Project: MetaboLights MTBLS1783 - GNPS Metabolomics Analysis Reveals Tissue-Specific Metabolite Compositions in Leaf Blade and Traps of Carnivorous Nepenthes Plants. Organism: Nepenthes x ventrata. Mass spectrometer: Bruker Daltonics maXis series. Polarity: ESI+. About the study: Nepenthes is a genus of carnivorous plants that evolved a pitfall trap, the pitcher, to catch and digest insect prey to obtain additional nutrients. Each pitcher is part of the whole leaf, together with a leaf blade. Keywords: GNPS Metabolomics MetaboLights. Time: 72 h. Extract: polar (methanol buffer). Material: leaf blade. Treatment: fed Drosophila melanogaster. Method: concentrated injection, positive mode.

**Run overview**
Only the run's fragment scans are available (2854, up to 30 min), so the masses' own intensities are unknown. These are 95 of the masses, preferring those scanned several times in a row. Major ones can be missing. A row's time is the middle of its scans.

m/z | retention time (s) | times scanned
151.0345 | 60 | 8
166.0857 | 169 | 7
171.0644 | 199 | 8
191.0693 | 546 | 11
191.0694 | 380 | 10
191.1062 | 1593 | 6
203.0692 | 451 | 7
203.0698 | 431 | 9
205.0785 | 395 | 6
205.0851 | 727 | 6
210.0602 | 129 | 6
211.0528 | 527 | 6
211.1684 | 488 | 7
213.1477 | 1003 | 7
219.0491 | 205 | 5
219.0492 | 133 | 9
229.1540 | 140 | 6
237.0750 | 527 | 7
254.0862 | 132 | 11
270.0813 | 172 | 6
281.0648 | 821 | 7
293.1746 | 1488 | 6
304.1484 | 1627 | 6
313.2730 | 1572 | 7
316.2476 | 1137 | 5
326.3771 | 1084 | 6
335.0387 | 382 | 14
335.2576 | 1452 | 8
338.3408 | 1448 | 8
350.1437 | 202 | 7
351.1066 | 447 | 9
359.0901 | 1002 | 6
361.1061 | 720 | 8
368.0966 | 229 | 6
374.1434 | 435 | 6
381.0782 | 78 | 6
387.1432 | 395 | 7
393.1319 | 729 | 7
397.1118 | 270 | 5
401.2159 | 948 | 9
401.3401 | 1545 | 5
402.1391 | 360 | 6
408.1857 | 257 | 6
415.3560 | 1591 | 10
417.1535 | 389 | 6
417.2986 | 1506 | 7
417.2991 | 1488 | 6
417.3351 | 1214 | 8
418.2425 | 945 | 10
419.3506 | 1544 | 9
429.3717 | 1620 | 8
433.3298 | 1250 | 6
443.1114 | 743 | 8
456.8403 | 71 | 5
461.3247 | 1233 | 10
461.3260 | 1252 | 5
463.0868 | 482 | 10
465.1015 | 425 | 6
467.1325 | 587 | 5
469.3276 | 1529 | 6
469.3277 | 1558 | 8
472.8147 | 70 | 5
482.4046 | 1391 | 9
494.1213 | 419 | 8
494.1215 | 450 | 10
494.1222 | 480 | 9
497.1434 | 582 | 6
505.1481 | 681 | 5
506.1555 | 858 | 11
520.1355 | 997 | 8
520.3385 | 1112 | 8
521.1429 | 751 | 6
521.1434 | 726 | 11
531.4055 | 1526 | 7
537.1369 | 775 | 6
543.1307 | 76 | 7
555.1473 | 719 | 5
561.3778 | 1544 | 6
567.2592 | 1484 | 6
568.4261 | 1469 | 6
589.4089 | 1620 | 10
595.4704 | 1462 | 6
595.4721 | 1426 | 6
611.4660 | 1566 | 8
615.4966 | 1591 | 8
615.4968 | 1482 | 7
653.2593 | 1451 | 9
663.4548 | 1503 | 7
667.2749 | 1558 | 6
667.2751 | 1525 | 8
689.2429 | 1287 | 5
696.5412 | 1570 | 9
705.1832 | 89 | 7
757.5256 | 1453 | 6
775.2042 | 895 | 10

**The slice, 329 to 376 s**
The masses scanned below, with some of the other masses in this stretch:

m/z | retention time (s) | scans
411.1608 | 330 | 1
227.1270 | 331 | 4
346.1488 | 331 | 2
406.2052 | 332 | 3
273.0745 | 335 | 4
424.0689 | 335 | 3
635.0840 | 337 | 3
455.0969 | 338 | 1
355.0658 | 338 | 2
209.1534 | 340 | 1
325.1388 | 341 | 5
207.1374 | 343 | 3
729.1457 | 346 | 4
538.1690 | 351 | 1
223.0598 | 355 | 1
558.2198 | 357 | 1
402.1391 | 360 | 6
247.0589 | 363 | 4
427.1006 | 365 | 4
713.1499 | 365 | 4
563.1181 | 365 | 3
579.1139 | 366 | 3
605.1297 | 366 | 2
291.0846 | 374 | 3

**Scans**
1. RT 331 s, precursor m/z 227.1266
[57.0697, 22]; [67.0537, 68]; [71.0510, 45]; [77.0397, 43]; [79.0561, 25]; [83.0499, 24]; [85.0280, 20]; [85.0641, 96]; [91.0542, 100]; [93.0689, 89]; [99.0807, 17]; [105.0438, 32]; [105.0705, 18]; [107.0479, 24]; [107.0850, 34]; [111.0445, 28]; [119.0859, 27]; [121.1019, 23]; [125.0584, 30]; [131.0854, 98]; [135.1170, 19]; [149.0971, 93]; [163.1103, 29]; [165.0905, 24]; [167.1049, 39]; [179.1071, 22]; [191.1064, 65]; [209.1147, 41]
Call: C12H18O4, [M+H]+: 12-hydroxyjasmonic acid or an isomer (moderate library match). C1(CC=CCCO)C(=O)CCC1CC(=O)O. Class: Lipids and lipid-like molecules / Fatty Acyls.
Fragment ions:
- 83.0499: C5H7O+ (loss of C7H12O3)
- 85.0641: C5H9O+ (loss of C7H10O3)
- 91.0542: C7H7+ (loss of C5H12O4)
- 93.0689: C7H9+ (loss of C5H10O4)
- 105.0705: C8H9+ (loss of C4H10O4)
- 107.0850: C8H11+ (loss of C4H8O4)
- 111.0445: C6H7O2+ (loss of C6H12O2)
- 119.0859: C9H11+ (loss of C3H8O4)
- 121.1019: C9H13+ (loss of C3H6O4)
- 131.0854: C10H11+
- 135.1170: C10H15+ (loss of C2H4O4)
- 165.0905: C10H13O2+ (loss of C2H6O2)
- 191.1064: C12H15O2+ (loss of 2 H2O)

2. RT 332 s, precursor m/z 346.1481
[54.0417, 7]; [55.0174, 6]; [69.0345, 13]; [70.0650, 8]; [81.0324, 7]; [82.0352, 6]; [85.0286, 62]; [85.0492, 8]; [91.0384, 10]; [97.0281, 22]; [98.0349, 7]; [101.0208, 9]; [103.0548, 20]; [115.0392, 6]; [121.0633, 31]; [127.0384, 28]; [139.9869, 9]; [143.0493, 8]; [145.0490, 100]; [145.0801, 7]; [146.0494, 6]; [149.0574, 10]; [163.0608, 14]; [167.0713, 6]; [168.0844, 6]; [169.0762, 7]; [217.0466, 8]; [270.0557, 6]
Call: Likely formula C15H20O8 ([M+NH4]+, ion C15H24NO8+). Confidence 0.94.
Fragment ions:
- 55.0174: C3H3O+
- 81.0324: C5H5O+
- 85.0286: C4H5O2+
- 91.0384: C3H7O3+
- 97.0281: C5H5O2+
- 103.0548: C8H7+
- 115.0392: C5H7O3+
- 127.0384: C6H7O3+
- 143.0493: C10H7O+
- 145.0490: C6H9O4+
Candidates for C15H20O8 [M+NH4]+, with the chance of each:
- 3-phenyllactyl-glucose, O=C(OC1OC(CO)C(O)C(O)C1O)C(O)Cc1ccccc1 (14%)
- O=C(O)C(Cc1ccccc1)OC1OC(CO)C(O)C(O)C1O (in silico) (6%)
- O=C(O)C(COC1OC(CO)C(O)C(O)C1O)c1ccccc1 (3%)
- not listed (77%)

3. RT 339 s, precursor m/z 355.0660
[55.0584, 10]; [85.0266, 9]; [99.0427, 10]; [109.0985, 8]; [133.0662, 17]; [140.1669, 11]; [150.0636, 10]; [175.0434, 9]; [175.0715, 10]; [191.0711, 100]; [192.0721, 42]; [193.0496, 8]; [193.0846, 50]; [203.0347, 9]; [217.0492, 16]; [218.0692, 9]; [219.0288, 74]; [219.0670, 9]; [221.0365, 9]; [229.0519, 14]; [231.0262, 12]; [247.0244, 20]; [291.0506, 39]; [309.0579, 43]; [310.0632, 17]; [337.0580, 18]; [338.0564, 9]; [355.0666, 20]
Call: Mass differences fit CH2O2 + H2O to 291.0506.

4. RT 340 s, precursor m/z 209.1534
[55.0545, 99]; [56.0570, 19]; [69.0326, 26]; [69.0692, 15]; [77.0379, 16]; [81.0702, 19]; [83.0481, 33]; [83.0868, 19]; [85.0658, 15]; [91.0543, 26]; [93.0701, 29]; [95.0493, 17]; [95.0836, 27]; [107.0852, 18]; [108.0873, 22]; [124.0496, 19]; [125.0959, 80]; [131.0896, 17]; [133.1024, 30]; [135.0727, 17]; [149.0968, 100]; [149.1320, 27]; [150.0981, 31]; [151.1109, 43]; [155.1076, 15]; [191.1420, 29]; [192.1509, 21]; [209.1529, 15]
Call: Ion formula C13H21O2+; adduct and structure open. Confidence 0.99.
Fragment ions:
- 55.0545: C4H7+ (loss of C9H14O2)
- 69.0326: C4H5O+ (loss of C9H16O)
- 69.0692: C5H9+ (loss of C8H12O2)
- 77.0379: C6H5+ (loss of C7H16O2)
- 81.0702: C6H9+ (loss of C7H12O2)
- 83.0481: C5H7O+ (loss of C8H14O)
- 91.0543: C7H7+ (loss of C6H14O2)
- 93.0701: C7H9+ (loss of C6H12O2)
- 95.0493: C6H7O+ (loss of C7H14O)
- 107.0852: C8H11+ (loss of C5H10O2)
- 125.0959: C8H13O+ (loss of C5H8O)
- 149.0968: C10H13O+ (loss of C3H8O)
- 149.1320: C11H17+ (loss of C2H4O2)
- 151.1109: C10H15O+ (loss of C3H6O)
- 191.1420: C13H19O+ (loss of H2O)
- 192.1509: C13H20O+•
- 209.1529: C13H21O2+ precursor

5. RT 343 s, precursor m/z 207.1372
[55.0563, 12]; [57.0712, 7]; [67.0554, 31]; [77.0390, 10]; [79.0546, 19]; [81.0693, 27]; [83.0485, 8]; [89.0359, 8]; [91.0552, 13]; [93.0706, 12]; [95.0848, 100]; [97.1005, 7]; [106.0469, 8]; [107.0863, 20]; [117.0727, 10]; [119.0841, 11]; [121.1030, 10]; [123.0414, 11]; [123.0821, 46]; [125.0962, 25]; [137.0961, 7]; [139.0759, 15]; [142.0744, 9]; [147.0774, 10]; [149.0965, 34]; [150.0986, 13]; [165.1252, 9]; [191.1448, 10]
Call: Ion formula C13H19O2+; adduct and structure open. Confidence 0.98.
Fragment ions:
- 77.0390: C6H5+ (loss of C7H14O2)
- 79.0546: C6H7+ (loss of C7H12O2)
- 81.0693: C6H9+ (loss of C7H10O2)
- 83.0485: C5H7O+ (loss of C8H12O)
- 93.0706: C7H9+ (loss of C6H10O2)
- 95.0848: C7H11+ (loss of C6H8O2)
- 97.1005: C7H13+ (loss of C6H6O2)
- 107.0863: C8H11+ (loss of C5H8O2)
- 125.0962: C8H13O+ (loss of C5H6O)
- 137.0961: C9H13O+ (loss of C4H6O)
- 139.0759: C8H11O2+ (loss of C5H8)
- 149.0965: C10H13O+ (loss of C3H6O)
Candidates for C13H18O2 [M+H]+, with the chance of each:
- 6-Methyl-6-(5-methyl-2-furanyl)-3-hepten-2-one, CC(=O)C=CCC(C)(C)c1ccc(C)o1 (38%)
- not listed (62%)

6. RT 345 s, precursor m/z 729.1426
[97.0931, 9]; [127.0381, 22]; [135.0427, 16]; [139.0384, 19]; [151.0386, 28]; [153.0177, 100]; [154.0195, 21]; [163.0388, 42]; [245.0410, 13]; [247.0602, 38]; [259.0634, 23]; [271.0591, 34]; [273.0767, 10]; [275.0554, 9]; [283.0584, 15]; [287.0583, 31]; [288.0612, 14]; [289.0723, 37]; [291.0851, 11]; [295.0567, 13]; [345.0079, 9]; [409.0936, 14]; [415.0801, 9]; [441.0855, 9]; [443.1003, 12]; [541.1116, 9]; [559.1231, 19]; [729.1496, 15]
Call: Ion formula C37H29O16+; adduct and structure open. Confidence 0.91. Likely class: Flavonoids.
Fragment ions:
- 127.0381: C6H7O3+
- 139.0384: C7H7O3+
- 151.0386: C8H7O3+
- 153.0177: C7H5O4+
- 163.0388: C9H7O3+
- 247.0602: C13H11O5+
- 271.0591: C15H11O5+
- 273.0767: C15H13O5+
- 275.0554: C14H11O6+
- 283.0584: C16H11O5+
- 291.0851: C15H15O6+
- 345.0079: C12H9O12+
- 415.0801: C24H15O7+
- 541.1116: C30H21O10+ (loss of C7H8O6)
- 559.1231: C30H23O11+ (loss of C7H6O5)
- 729.1496: C37H29O16+ precursor

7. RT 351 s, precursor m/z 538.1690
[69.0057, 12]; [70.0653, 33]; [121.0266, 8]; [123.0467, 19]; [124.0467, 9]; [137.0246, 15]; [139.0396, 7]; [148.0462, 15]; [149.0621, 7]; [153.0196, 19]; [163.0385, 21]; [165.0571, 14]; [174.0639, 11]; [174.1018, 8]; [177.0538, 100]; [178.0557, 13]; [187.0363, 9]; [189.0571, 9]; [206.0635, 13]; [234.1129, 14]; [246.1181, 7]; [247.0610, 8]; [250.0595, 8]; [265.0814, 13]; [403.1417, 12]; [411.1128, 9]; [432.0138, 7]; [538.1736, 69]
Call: Low-mass fragments fit 174.1018 C10H12N3+, 139.0396 C7H7O3+, 70.0653 C4H8N+. Possible markers: 70.0653 (proline immonium).

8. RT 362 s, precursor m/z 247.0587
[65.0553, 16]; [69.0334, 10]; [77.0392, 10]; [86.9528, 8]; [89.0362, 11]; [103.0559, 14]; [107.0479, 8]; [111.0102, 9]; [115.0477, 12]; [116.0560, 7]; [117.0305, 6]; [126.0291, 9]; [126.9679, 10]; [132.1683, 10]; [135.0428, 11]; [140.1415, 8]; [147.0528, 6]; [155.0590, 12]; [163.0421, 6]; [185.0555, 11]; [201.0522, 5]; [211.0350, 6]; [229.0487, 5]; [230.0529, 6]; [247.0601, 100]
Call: Ion formula C13H11O5+; adduct and structure open. This scan alone may not settle the call.

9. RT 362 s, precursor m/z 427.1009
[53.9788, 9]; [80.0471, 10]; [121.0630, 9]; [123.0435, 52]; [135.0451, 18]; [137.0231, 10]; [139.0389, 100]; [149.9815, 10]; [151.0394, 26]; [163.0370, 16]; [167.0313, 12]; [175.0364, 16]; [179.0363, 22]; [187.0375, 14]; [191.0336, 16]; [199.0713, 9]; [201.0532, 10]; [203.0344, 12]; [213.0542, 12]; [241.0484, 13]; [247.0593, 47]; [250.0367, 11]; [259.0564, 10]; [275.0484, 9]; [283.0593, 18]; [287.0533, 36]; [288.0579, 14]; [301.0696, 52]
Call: Ion formula probably C22H19O9+. Confidence 0.86.
Fragment ions:
- 123.0435: C7H7O2+
- 137.0231: C7H5O3+
- 139.0389: C7H7O3+
- 151.0394: C8H7O3+
- 187.0375: C11H7O3+
- 191.0336: C10H7O4+
- 201.0532: C12H9O3+
- 203.0344: C11H7O4+
- 213.0542: C13H9O3+
- 241.0484: C14H9O4+ (loss of C8H10O5)
- 247.0593: C13H11O5+ (loss of C9H8O4)
- 283.0593: C16H11O5+ (loss of C6H8O4)
- 287.0533: C15H11O6+ (loss of C7H8O3)
- 301.0696: C16H13O6+ (loss of C6H6O3)

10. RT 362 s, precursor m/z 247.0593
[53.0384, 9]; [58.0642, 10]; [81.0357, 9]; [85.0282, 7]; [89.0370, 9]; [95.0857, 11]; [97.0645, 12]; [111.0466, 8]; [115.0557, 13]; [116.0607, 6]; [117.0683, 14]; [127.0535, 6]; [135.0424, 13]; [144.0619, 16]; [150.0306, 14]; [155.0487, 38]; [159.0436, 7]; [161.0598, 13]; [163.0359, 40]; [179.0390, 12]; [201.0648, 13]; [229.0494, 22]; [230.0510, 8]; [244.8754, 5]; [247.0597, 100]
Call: Ion formula C13H11O5+; adduct and structure open.

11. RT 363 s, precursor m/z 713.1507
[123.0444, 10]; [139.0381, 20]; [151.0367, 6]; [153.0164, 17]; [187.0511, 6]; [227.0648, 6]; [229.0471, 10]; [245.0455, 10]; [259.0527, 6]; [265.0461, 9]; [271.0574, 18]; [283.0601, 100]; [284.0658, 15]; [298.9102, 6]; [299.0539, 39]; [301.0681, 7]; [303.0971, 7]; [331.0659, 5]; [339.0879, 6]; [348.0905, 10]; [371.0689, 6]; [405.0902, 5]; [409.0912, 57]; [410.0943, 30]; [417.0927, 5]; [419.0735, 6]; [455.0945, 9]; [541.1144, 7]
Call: Likely formula C37H28O15 ([M+H]+, ion C37H29O15+). Confidence 0.85.
Fragment ions:
- 123.0444: C7H7O2+
- 139.0381: C7H7O3+
- 283.0601: C16H11O5+
- 299.0539: C16H11O6+
- 331.0659: C13H15O10+
- 409.0912: C22H17O8+
- 419.0735: C23H15O8+
- 455.0945: C23H19O10+

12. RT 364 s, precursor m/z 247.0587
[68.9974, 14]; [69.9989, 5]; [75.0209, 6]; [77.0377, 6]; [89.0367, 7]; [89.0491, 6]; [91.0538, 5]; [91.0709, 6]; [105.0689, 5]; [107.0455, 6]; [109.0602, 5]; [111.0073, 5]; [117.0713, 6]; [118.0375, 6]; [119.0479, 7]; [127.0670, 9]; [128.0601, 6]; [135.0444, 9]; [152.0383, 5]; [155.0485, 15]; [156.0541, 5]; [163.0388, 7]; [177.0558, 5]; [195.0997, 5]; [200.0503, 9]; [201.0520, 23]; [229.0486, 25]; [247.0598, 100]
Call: Tentatively hispidin, O=c1cc(O)cc(C=Cc2ccc(O)c(O)c2)o1 (C13H10O5, [M+H]+).

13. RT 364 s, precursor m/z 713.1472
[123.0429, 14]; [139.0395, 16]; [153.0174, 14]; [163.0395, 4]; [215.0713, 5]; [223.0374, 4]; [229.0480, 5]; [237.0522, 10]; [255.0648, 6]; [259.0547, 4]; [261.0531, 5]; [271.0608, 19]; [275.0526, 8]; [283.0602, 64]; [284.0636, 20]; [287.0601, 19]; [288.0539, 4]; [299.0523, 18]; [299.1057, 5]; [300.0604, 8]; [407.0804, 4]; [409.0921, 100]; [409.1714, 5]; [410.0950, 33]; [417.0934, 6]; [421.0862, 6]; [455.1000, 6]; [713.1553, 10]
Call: Likely formula C37H28O15 ([M+H]+, ion C37H29O15+). Confidence 0.88.
Fragment ions:
- 123.0429: C7H7O2+
- 139.0395: C7H7O3+
- 153.0174: C7H5O4+
- 163.0395: C9H7O3+
- 229.0480: C13H9O4+
- 255.0648: C15H11O4+
- 261.0531: C17H9O3+
- 271.0608: C15H11O5+
- 283.0602: C16H11O5+
- 299.1057: C21H15O2+
- 409.0921: C22H17O8+
- 713.1553: C37H29O15+ precursor

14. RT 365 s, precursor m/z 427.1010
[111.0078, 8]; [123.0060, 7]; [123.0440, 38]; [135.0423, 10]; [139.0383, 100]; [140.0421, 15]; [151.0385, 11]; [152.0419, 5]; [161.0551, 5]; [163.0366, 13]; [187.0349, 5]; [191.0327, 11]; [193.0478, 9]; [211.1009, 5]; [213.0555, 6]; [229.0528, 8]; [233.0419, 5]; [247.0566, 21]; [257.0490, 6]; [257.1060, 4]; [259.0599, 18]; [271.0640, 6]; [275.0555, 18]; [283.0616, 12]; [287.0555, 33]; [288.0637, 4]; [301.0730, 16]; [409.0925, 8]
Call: Likely formula C22H18O9 ([M+H]+, ion C22H19O9+). Confidence 0.89.
Fragment ions:
- 111.0078: C5H3O3+
- 123.0440: C7H7O2+
- 139.0383: C7H7O3+
- 151.0385: C8H7O3+
- 191.0327: C10H7O4+
- 259.0599: C14H11O5+ (loss of C8H8O4)
- 275.0555: C14H11O6+ (loss of C8H8O3)
- 287.0555: C15H11O6+ (loss of C7H8O3)
- 409.0925: C22H17O8+ (loss of H2O)

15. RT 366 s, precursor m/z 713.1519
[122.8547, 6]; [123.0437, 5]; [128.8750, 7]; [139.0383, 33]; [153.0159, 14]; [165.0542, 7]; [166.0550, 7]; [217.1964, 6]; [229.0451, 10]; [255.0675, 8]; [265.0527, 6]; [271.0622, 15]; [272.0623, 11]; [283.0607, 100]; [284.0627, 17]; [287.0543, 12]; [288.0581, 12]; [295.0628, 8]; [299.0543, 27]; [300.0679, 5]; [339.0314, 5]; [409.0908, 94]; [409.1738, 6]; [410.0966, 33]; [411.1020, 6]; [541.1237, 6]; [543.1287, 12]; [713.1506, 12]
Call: Likely formula C37H28O15 ([M+H]+, ion C37H29O15+). Confidence 0.87.
Fragment ions:
- 123.0437: C7H7O2+
- 139.0383: C7H7O3+
- 165.0542: C9H9O3+
- 283.0607: C16H11O5+
- 287.0543: C15H11O6+
- 299.0543: C16H11O6+
- 409.0908: C22H17O8+
- 543.1287: C30H23O10+ (loss of C7H6O5)
- 713.1506: C37H29O15+ precursor

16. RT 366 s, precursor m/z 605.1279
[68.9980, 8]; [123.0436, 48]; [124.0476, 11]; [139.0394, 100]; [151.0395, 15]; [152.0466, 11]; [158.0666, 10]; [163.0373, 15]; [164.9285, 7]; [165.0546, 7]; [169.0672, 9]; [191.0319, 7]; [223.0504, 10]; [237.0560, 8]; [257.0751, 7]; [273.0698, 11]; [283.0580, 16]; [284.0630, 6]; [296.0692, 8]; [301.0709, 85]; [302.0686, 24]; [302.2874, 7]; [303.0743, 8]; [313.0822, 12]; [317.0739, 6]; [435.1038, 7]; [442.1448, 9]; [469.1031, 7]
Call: Likely formula C31H24O13 ([M+H]+, ion C31H25O13+). This scan alone may not settle the call. Confidence 0.75.
Fragment ions:
- 123.0436: C7H7O2+
- 139.0394: C7H7O3+
- 151.0395: C8H7O3+
- 152.0466: C8H8O3+•
- 165.0546: C9H9O3+
- 283.0580: C16H11O5+
- 301.0709: C16H13O6+

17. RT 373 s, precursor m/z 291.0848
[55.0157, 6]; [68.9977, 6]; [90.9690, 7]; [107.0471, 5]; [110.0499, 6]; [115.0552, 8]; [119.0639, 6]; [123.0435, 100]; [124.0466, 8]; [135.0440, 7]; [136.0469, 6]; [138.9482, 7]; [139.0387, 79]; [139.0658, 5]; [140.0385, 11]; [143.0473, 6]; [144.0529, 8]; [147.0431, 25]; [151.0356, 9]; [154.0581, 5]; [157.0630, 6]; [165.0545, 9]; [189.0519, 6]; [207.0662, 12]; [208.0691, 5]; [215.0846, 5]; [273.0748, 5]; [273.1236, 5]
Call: [M+H]+ of C15H14O6; a weak lead is epicatechin, Oc1cc(O)c2c(c1)OC(c1ccc(O)c(O)c1)C(O)C2 or something close to it. This scan alone may not settle the call. Confidence 0.52.
Fragment ions:
- 68.9977: C3HO2+
- 123.0435: C7H7O2+ (loss of C8H8O4)
- 135.0440: C8H7O2+ (loss of C7H8O4)
- 139.0387: C7H7O3+ (loss of C8H8O3)
- 147.0431: C9H7O2+ (loss of C6H8O4)
- 165.0545: C9H9O3+ (loss of C6H6O3)
- 273.0748: C15H13O5+ (loss of H2O)
Candidates for C15H14O6 [M+H]+, with the chance of each:
- epicatechin, Oc1cc(O)c2c(c1)OC(c1ccc(O)c(O)c1)C(O)C2 (47%)
- O=C1C=CC(C2Oc3cc(O)cc(O)c3CC2O)CC1=O (6%)
- not listed (47%)

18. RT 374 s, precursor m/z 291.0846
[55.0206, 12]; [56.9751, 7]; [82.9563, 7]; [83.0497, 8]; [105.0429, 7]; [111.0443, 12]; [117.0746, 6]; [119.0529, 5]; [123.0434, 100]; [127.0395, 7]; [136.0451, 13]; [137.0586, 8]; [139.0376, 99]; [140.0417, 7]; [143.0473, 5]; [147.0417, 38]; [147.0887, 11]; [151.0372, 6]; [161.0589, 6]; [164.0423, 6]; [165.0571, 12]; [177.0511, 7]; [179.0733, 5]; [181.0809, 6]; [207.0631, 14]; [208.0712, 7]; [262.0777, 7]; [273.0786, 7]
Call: Ion formula C15H15O6+; adduct and structure open. This scan alone may not settle the call.

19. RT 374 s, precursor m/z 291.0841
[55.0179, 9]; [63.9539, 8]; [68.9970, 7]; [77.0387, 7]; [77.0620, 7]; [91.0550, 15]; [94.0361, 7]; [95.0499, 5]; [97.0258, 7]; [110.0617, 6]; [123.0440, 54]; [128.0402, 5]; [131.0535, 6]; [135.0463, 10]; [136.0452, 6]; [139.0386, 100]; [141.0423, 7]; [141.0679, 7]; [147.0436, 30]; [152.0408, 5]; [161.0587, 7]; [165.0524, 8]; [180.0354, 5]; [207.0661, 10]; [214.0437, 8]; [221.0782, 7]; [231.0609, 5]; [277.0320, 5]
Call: [M+H]+ of C15H14O6; a weak lead is epicatechin, Oc1cc(O)c2c(c1)OC(c1ccc(O)c(O)c1)C(O)C2 or something close to it. Confidence 0.68. Likely class: Flavonoids.
Fragment ions:
- 55.0179: C3H3O+
- 68.9970: C3HO2+
- 77.0387: C6H5+
- 91.0550: C7H7+
- 95.0499: C6H7O+ (loss of C9H8O5)
- 123.0440: C7H7O2+ (loss of C8H8O4)
- 139.0386: C7H7O3+ (loss of C8H8O3)
- 147.0436: C9H7O2+ (loss of C6H8O4)
- 161.0587: C10H9O2+ (loss of C5H6O4)
Candidates for C15H14O6 [M+H]+, with the chance of each:
- epicatechin, Oc1cc(O)c2c(c1)OC(c1ccc(O)c(O)c1)C(O)C2 (35%)
- 3`,4,4`,5,7-Pentahydroxyflavan, Oc1cc(O)c2c(c1)OC(c1ccc(O)c(O)c1)CC2O (6%)
- not listed (59%)

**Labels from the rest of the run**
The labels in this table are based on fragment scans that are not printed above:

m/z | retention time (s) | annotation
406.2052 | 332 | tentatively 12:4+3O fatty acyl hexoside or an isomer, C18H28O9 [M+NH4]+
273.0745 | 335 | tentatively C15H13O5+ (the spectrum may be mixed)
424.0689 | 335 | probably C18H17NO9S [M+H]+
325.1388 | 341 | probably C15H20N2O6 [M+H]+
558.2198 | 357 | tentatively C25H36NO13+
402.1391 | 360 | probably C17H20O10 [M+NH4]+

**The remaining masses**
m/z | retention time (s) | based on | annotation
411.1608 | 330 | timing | probably [M+Na]+ of the molecule that gives 406.2052 (tentatively 12:4+3O fatty acyl hexoside or an isomer)
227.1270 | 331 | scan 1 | tentatively 12-hydroxyjasmonic acid or an isomer, C12H18O4 [M+H]+
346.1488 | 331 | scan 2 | probably C15H20O8 [M+NH4]+
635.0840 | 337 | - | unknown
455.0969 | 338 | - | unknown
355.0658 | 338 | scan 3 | unknown
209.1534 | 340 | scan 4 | C13H21O2+
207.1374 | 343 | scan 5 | C13H19O2+
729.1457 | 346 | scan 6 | C37H29O16+
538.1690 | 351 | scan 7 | unknown
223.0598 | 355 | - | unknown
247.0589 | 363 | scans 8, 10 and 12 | tentatively hispidin, C13H10O5 [M+H]+
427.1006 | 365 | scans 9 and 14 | probably C22H18O9 [M+H]+
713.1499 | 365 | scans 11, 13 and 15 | probably C37H28O15 [M+H]+
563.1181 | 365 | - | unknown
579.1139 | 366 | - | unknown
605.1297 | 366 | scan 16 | probably C31H24O13 [M+H]+
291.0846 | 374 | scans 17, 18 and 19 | tentatively epicatechin or an isomer, C15H14O6 [M+H]+

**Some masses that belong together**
- At 332 s, 2 masses probably come from one molecule, tentatively 12:4+3O fatty acyl hexoside or an isomer (C18H28O9): 406.2052 [M+NH4]+ and 411.1608 [M+Na]+.